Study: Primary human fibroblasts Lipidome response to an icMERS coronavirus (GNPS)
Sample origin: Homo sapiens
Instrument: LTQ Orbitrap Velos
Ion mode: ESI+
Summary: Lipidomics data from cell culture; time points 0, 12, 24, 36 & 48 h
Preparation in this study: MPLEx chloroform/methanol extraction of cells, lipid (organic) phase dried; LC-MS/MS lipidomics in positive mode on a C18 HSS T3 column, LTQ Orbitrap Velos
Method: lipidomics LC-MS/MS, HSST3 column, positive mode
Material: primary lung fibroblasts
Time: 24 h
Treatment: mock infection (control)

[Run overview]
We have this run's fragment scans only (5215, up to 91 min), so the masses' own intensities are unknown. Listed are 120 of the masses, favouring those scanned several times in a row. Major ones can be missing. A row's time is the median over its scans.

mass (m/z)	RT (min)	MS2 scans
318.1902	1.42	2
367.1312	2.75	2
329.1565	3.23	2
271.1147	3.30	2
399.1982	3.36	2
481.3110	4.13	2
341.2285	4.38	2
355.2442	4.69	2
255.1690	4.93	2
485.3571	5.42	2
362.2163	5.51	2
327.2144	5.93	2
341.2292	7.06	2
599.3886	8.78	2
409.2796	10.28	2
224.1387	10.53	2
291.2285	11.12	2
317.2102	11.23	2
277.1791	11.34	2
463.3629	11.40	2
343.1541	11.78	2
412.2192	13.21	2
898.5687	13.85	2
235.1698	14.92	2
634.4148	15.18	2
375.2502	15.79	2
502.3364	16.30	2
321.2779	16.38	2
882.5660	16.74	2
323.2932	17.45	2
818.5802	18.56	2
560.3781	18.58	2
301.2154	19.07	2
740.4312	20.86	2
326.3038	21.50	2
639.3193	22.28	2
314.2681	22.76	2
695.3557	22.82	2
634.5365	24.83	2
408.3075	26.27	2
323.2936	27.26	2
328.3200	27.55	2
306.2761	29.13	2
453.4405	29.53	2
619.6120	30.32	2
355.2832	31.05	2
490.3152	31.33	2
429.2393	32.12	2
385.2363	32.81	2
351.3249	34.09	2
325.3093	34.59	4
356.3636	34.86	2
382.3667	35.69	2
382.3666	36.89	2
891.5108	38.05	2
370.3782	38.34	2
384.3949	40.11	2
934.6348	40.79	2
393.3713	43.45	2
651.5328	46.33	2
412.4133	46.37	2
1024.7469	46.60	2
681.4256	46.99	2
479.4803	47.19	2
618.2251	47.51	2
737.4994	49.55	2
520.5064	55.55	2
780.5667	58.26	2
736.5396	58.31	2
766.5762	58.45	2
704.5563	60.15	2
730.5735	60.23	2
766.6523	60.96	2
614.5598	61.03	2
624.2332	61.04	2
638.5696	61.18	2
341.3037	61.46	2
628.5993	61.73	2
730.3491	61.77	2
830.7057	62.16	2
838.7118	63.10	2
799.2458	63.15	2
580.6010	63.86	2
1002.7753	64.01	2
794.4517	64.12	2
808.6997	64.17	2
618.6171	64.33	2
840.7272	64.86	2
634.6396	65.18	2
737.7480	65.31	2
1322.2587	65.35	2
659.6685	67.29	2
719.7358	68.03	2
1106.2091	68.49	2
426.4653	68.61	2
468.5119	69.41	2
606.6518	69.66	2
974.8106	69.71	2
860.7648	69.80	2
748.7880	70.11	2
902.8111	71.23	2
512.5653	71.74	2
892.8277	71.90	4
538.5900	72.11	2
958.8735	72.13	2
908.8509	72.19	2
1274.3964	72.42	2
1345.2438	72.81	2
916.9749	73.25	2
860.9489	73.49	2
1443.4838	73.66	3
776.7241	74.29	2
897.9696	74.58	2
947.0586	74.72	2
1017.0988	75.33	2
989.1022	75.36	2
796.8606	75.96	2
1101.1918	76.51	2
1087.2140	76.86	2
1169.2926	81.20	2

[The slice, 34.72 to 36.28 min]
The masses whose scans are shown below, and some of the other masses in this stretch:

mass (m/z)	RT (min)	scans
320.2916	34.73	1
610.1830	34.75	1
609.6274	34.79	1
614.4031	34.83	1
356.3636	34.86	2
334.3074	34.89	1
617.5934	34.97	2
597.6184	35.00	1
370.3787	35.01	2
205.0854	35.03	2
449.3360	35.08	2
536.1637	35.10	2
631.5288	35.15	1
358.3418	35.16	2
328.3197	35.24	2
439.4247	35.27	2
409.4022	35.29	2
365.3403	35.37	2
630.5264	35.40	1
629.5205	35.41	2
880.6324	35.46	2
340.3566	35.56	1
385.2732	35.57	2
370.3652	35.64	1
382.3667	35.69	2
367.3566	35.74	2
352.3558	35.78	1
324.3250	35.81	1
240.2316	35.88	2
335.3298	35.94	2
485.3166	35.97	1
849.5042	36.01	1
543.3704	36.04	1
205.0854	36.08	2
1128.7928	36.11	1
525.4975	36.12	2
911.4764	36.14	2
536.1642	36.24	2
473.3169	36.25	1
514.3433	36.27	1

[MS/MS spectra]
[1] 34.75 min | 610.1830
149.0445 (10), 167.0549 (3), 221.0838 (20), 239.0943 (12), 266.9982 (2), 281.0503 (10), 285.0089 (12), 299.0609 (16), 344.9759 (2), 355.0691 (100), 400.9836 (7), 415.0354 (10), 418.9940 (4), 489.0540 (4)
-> Reads as siloxane background ion. Estimated probability 0.95.

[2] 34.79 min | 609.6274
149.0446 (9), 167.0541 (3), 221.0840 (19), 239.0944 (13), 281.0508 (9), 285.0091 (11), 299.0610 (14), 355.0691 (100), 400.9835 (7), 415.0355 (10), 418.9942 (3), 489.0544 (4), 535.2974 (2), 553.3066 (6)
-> Reads as siloxane background ion. Estimated probability 0.95.

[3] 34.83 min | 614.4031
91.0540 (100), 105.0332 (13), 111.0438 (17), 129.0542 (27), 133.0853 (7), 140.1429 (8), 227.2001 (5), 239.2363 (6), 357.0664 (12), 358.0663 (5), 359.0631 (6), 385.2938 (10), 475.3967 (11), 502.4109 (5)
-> Ion C36H56NO7+, likely [M+NH4]+ of C36H52O7; structure open. Estimated probability 0.84.
Peaks: m/z 91.0540 C7H7+; m/z 105.0332 C7H5O+; m/z 111.0438 C6H7O2+; m/z 129.0542 C6H9O3+; m/z 227.2001 C14H27O2+; m/z 239.2363 C16H31O+; m/z 385.2938 C22H41O5+
Chance of each structure for C36H52O7 [M+NH4]+: CCCCCCCCCCCCCCCC(=O)OCC(O)C1OC(c2ccccc2)OC2COC(c3ccccc3)OC21 (0.18); CC(C)CCCCCCCCCCCCC(=O)OCC(O)C1OC(c2ccccc2)OC2COC(c3ccccc3)OC21 (0.10); other (0.72)

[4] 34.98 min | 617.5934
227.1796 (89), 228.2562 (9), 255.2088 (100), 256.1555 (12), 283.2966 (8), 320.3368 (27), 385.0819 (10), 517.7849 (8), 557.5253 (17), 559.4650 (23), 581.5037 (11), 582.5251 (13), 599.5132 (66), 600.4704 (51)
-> Ion formula C38H78N2NaO2+; adduct and structure open. Another ion of the same compound would help confirm this.

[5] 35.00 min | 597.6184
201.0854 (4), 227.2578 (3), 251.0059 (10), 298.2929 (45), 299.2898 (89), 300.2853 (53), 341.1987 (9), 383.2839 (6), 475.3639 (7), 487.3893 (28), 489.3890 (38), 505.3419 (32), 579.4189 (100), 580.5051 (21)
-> Best ion formula, uncertain: C38H79N2O2+. What was isolated is the M+2 isotope of that ion.

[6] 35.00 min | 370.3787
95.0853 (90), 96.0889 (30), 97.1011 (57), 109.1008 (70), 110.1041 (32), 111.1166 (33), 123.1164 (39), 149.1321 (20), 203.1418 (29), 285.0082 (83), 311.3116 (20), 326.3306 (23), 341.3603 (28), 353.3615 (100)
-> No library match. No formula scored well. By mass alone: 149.1321 C11H17+, 123.1164 C9H15+, 111.1166 C8H15+, 109.1008 C8H13+, 97.1011 C7H13+, 95.0853 C7H11+.

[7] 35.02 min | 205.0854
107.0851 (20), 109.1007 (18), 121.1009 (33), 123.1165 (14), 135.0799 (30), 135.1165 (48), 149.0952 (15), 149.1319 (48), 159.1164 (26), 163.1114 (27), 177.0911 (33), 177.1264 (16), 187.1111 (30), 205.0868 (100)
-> Ion formula C12H13O3+; adduct and structure open.

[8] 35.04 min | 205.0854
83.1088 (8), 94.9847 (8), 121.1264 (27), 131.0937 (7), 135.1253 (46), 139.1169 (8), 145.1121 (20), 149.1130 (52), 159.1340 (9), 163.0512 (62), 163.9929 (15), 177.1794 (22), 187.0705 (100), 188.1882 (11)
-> Ion formula C12H13O3+; adduct and structure open. This scan alone may not settle the call. Much of the strong signal is not assigned to this ion.

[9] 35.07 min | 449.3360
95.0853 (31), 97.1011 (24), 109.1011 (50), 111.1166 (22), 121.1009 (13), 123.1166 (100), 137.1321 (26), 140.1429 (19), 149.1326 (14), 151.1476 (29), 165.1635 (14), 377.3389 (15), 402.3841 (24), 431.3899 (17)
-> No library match. Tentative formulas, best first: C26H45N2O4+, score 0.55. The first would be C26H44N2O4 as [M+H]+. If C26H45N2O4+: fragments: 377.3389 C25H45O2+, 165.1635 C12H21+, 151.1476 C11H19+, 149.1326 C11H17+, 140.1429 C9H18N+, 137.1321 C10H17+, 123.1166 C9H15+, 121.1009 C9H13+, 111.1166 C8H15+, 109.1011 C8H13+, 97.1011 C7H13+, 95.0853 C7H11+.

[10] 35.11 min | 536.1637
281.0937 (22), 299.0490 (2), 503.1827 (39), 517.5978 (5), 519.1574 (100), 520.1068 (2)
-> Reads as siloxane background ion. This scan alone may not settle the call. Estimated probability 0.93.

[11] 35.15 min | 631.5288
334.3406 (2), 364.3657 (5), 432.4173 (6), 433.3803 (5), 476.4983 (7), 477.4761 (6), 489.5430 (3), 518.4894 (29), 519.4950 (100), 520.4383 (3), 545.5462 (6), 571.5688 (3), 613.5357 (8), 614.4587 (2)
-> Reads as inorganic or metal-containing ion. This scan alone may not settle the call. Estimated probability 0.78.

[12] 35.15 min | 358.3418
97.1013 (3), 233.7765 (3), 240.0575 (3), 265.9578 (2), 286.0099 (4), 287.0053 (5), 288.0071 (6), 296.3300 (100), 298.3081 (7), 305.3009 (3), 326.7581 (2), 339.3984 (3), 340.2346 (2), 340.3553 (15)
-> Best ion formula, uncertain: C20H44N3O2+. This scan alone may not settle the call.

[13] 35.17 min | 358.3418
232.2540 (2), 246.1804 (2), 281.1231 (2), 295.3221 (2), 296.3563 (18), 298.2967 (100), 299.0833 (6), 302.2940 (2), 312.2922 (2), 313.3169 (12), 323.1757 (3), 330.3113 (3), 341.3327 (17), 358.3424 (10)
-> Best ion formula, uncertain: C20H44N3O2+. This scan alone may not settle the call. Estimated probability 0.77.

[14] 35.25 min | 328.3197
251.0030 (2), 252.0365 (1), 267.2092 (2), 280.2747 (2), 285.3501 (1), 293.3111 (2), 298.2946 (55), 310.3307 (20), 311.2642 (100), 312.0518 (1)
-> Ion formula C20H42NO2+; adduct and structure open. Much of the strong signal is not assigned to this ion.

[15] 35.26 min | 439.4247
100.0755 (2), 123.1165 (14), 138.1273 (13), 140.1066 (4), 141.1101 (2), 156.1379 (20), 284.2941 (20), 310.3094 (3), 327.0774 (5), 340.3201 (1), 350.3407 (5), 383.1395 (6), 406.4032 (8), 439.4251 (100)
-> Ion C27H55N2O2+, likely [M+H]+ of C27H54N2O2; structure open. Estimated probability 0.95. Likely class: Fatty Acyls.
Peaks: m/z 100.0755 C5H10NO+; m/z 123.1165 C9H15+; m/z 138.1273 C9H16N+; m/z 140.1066 C8H14NO+; m/z 156.1379 C9H18NO+; m/z 284.2941 C18H38NO+; m/z 310.3094 C20H40NO+; m/z 350.3407 C23H44NO+; m/z 439.4251 precursor
Chance of each structure for C27H54N2O2 [M+H]+: CCCCCCCCCCCCCCCCCC(=O)NC1CC(C)(C)N(O)C(C)(C)C1 (0.61); other (0.39)

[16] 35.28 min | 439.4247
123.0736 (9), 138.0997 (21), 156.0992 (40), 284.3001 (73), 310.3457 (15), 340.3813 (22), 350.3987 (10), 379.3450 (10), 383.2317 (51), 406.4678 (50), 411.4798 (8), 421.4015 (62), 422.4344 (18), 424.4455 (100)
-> Ion formula C27H55N2O2+; adduct and structure open. This scan alone may not settle the call. Much of the strong signal is not assigned to this ion.

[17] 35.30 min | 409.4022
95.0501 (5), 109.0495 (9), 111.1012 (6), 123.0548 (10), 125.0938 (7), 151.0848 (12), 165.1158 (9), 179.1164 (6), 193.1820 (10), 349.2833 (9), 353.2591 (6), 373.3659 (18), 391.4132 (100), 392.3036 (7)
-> Ion formula C27H53O2+; adduct and structure open. This scan alone may not settle the call. Much of the strong signal is not assigned to this ion.

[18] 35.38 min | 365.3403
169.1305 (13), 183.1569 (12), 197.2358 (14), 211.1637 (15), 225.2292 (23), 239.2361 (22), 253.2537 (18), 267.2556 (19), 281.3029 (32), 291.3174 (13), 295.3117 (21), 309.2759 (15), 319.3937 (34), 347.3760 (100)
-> Ion formula C24H45O2+; adduct and structure open. This scan alone may not settle the call. Much of the strong signal is not assigned to this ion.

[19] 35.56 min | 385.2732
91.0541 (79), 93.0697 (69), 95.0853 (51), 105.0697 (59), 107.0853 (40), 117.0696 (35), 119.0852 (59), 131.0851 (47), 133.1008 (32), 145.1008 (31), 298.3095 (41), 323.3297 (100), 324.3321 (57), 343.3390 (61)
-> Ion formula C25H37O3+; adduct and structure open. Estimated probability 1.00.
Peaks: m/z 91.0541 C7H7+; m/z 93.0697 C7H9+; m/z 95.0853 C7H11+; m/z 105.0697 C8H9+; m/z 107.0853 C8H11+; m/z 117.0696 C9H9+; m/z 119.0852 C9H11+; m/z 131.0851 C10H11+; m/z 133.1008 C10H13+; m/z 145.1008 C11H13+

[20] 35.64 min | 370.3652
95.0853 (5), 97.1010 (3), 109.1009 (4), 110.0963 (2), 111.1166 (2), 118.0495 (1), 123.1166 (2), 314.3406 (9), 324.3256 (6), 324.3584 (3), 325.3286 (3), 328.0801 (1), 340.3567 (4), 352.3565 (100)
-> Level 4: C23H47NO2 | [M+H]+.
Peaks: m/z 95.0853 C7H11+; m/z 314.3406 C20H44NO+; m/z 324.3256 C21H42NO+; m/z 340.3567 C22H46NO+; m/z 352.3565 C23H46NO+

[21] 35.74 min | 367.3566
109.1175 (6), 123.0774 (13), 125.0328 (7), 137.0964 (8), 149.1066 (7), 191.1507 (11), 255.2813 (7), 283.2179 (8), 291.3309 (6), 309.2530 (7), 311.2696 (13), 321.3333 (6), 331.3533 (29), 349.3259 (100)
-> Ion formula C24H47O2+; adduct and structure open. This scan alone may not settle the call. Much of the strong signal is not assigned to this ion.

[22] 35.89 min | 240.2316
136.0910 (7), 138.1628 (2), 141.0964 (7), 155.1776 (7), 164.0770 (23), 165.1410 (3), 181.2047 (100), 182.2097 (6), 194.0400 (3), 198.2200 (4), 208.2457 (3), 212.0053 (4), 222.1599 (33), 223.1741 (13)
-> Best ion formula, uncertain: C15H30NO+. This scan alone may not settle the call. Much of the strong signal is not assigned to this ion.

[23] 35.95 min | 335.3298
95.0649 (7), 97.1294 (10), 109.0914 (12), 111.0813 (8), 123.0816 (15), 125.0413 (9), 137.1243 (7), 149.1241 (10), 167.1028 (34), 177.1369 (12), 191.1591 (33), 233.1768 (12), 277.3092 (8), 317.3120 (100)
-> Ion formula C23H43O+; adduct and structure open. This scan alone may not settle the call. Much of the strong signal is not assigned to this ion.

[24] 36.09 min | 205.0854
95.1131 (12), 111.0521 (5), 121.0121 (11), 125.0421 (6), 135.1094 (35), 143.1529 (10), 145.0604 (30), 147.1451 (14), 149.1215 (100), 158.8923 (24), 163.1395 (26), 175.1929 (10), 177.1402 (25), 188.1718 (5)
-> Ion formula C12H13O3+; adduct and structure open. This scan alone may not settle the call. Much of the strong signal is not assigned to this ion.

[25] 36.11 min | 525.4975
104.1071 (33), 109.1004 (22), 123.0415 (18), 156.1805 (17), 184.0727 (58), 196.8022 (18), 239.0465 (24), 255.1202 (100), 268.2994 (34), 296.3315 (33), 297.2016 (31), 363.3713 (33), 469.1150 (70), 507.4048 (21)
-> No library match. No formula scored well. By mass alone: 109.1004 C8H13+, 104.1071 C5H14NO+. Commonly read as 104.1071 (choline), though other structures fit.

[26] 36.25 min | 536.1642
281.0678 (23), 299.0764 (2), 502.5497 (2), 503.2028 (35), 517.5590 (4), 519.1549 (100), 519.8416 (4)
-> Reads as siloxane background ion. This scan alone may not settle the call. Estimated probability 0.93.

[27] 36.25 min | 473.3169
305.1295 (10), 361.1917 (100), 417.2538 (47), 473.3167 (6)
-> Ion C29H46O3P+, likely [M+H]+ of C29H45O3P; structure open. Estimated probability 0.70. Likely class: Benzene and substituted derivatives.
Peaks: m/z 305.1295 C17H22O3P+; m/z 361.1917 C21H30O3P+; m/z 417.2538 C25H38O3P+; m/z 473.3167 precursor

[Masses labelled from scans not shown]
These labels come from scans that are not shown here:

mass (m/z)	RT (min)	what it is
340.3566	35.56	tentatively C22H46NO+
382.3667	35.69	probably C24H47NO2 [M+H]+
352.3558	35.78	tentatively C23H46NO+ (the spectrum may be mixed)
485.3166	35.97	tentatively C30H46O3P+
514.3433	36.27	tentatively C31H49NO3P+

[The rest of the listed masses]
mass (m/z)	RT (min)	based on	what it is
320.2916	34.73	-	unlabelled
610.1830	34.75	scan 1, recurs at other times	probably a siloxane background ion (perhaps background, or a peak's tail)
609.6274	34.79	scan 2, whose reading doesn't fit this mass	unlabelled
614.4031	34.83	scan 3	probably C36H52O7 [M+NH4]+
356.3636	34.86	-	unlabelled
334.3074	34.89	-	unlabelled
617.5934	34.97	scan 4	probably C38H78N2NaO2+
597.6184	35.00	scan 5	perhaps an isotope peak of C38H79N2O2+
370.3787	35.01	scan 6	unlabelled
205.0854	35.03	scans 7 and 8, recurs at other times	probably C12H13O3+ (perhaps background, or a peak's tail)
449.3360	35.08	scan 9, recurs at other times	unlabelled (perhaps background, or a peak's tail)
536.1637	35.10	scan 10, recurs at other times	probably a siloxane background ion (perhaps background, or a peak's tail)
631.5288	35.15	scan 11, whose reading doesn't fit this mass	unlabelled
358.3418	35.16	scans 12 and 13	tentatively C20H44N3O2+
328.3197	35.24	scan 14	probably C20H42NO2+ (the spectrum may be mixed)
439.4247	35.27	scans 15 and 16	probably C27H54N2O2 [M+H]+
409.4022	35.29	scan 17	probably C27H53O2+ (the spectrum may be mixed)
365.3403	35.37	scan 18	probably C24H45O2+ (the spectrum may be mixed)
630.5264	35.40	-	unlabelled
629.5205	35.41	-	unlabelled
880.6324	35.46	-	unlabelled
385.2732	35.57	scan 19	C25H37O3+
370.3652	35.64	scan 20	probably C23H47NO2 [M+H]+
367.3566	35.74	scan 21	probably C24H47O2+ (the spectrum may be mixed)
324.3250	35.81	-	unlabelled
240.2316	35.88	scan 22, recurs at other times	tentatively C15H30NO+ (the spectrum may be mixed) (perhaps background, or a peak's tail)
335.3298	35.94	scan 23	probably C23H43O+ (the spectrum may be mixed)
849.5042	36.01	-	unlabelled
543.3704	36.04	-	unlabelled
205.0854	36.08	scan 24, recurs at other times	probably C12H13O3+ (the spectrum may be mixed) (perhaps background, or a peak's tail)
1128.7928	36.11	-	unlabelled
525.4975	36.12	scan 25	unlabelled
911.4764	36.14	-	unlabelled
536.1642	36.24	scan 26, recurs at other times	probably a siloxane background ion (perhaps background, or a peak's tail)
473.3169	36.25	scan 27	probably C29H45O3P [M+H]+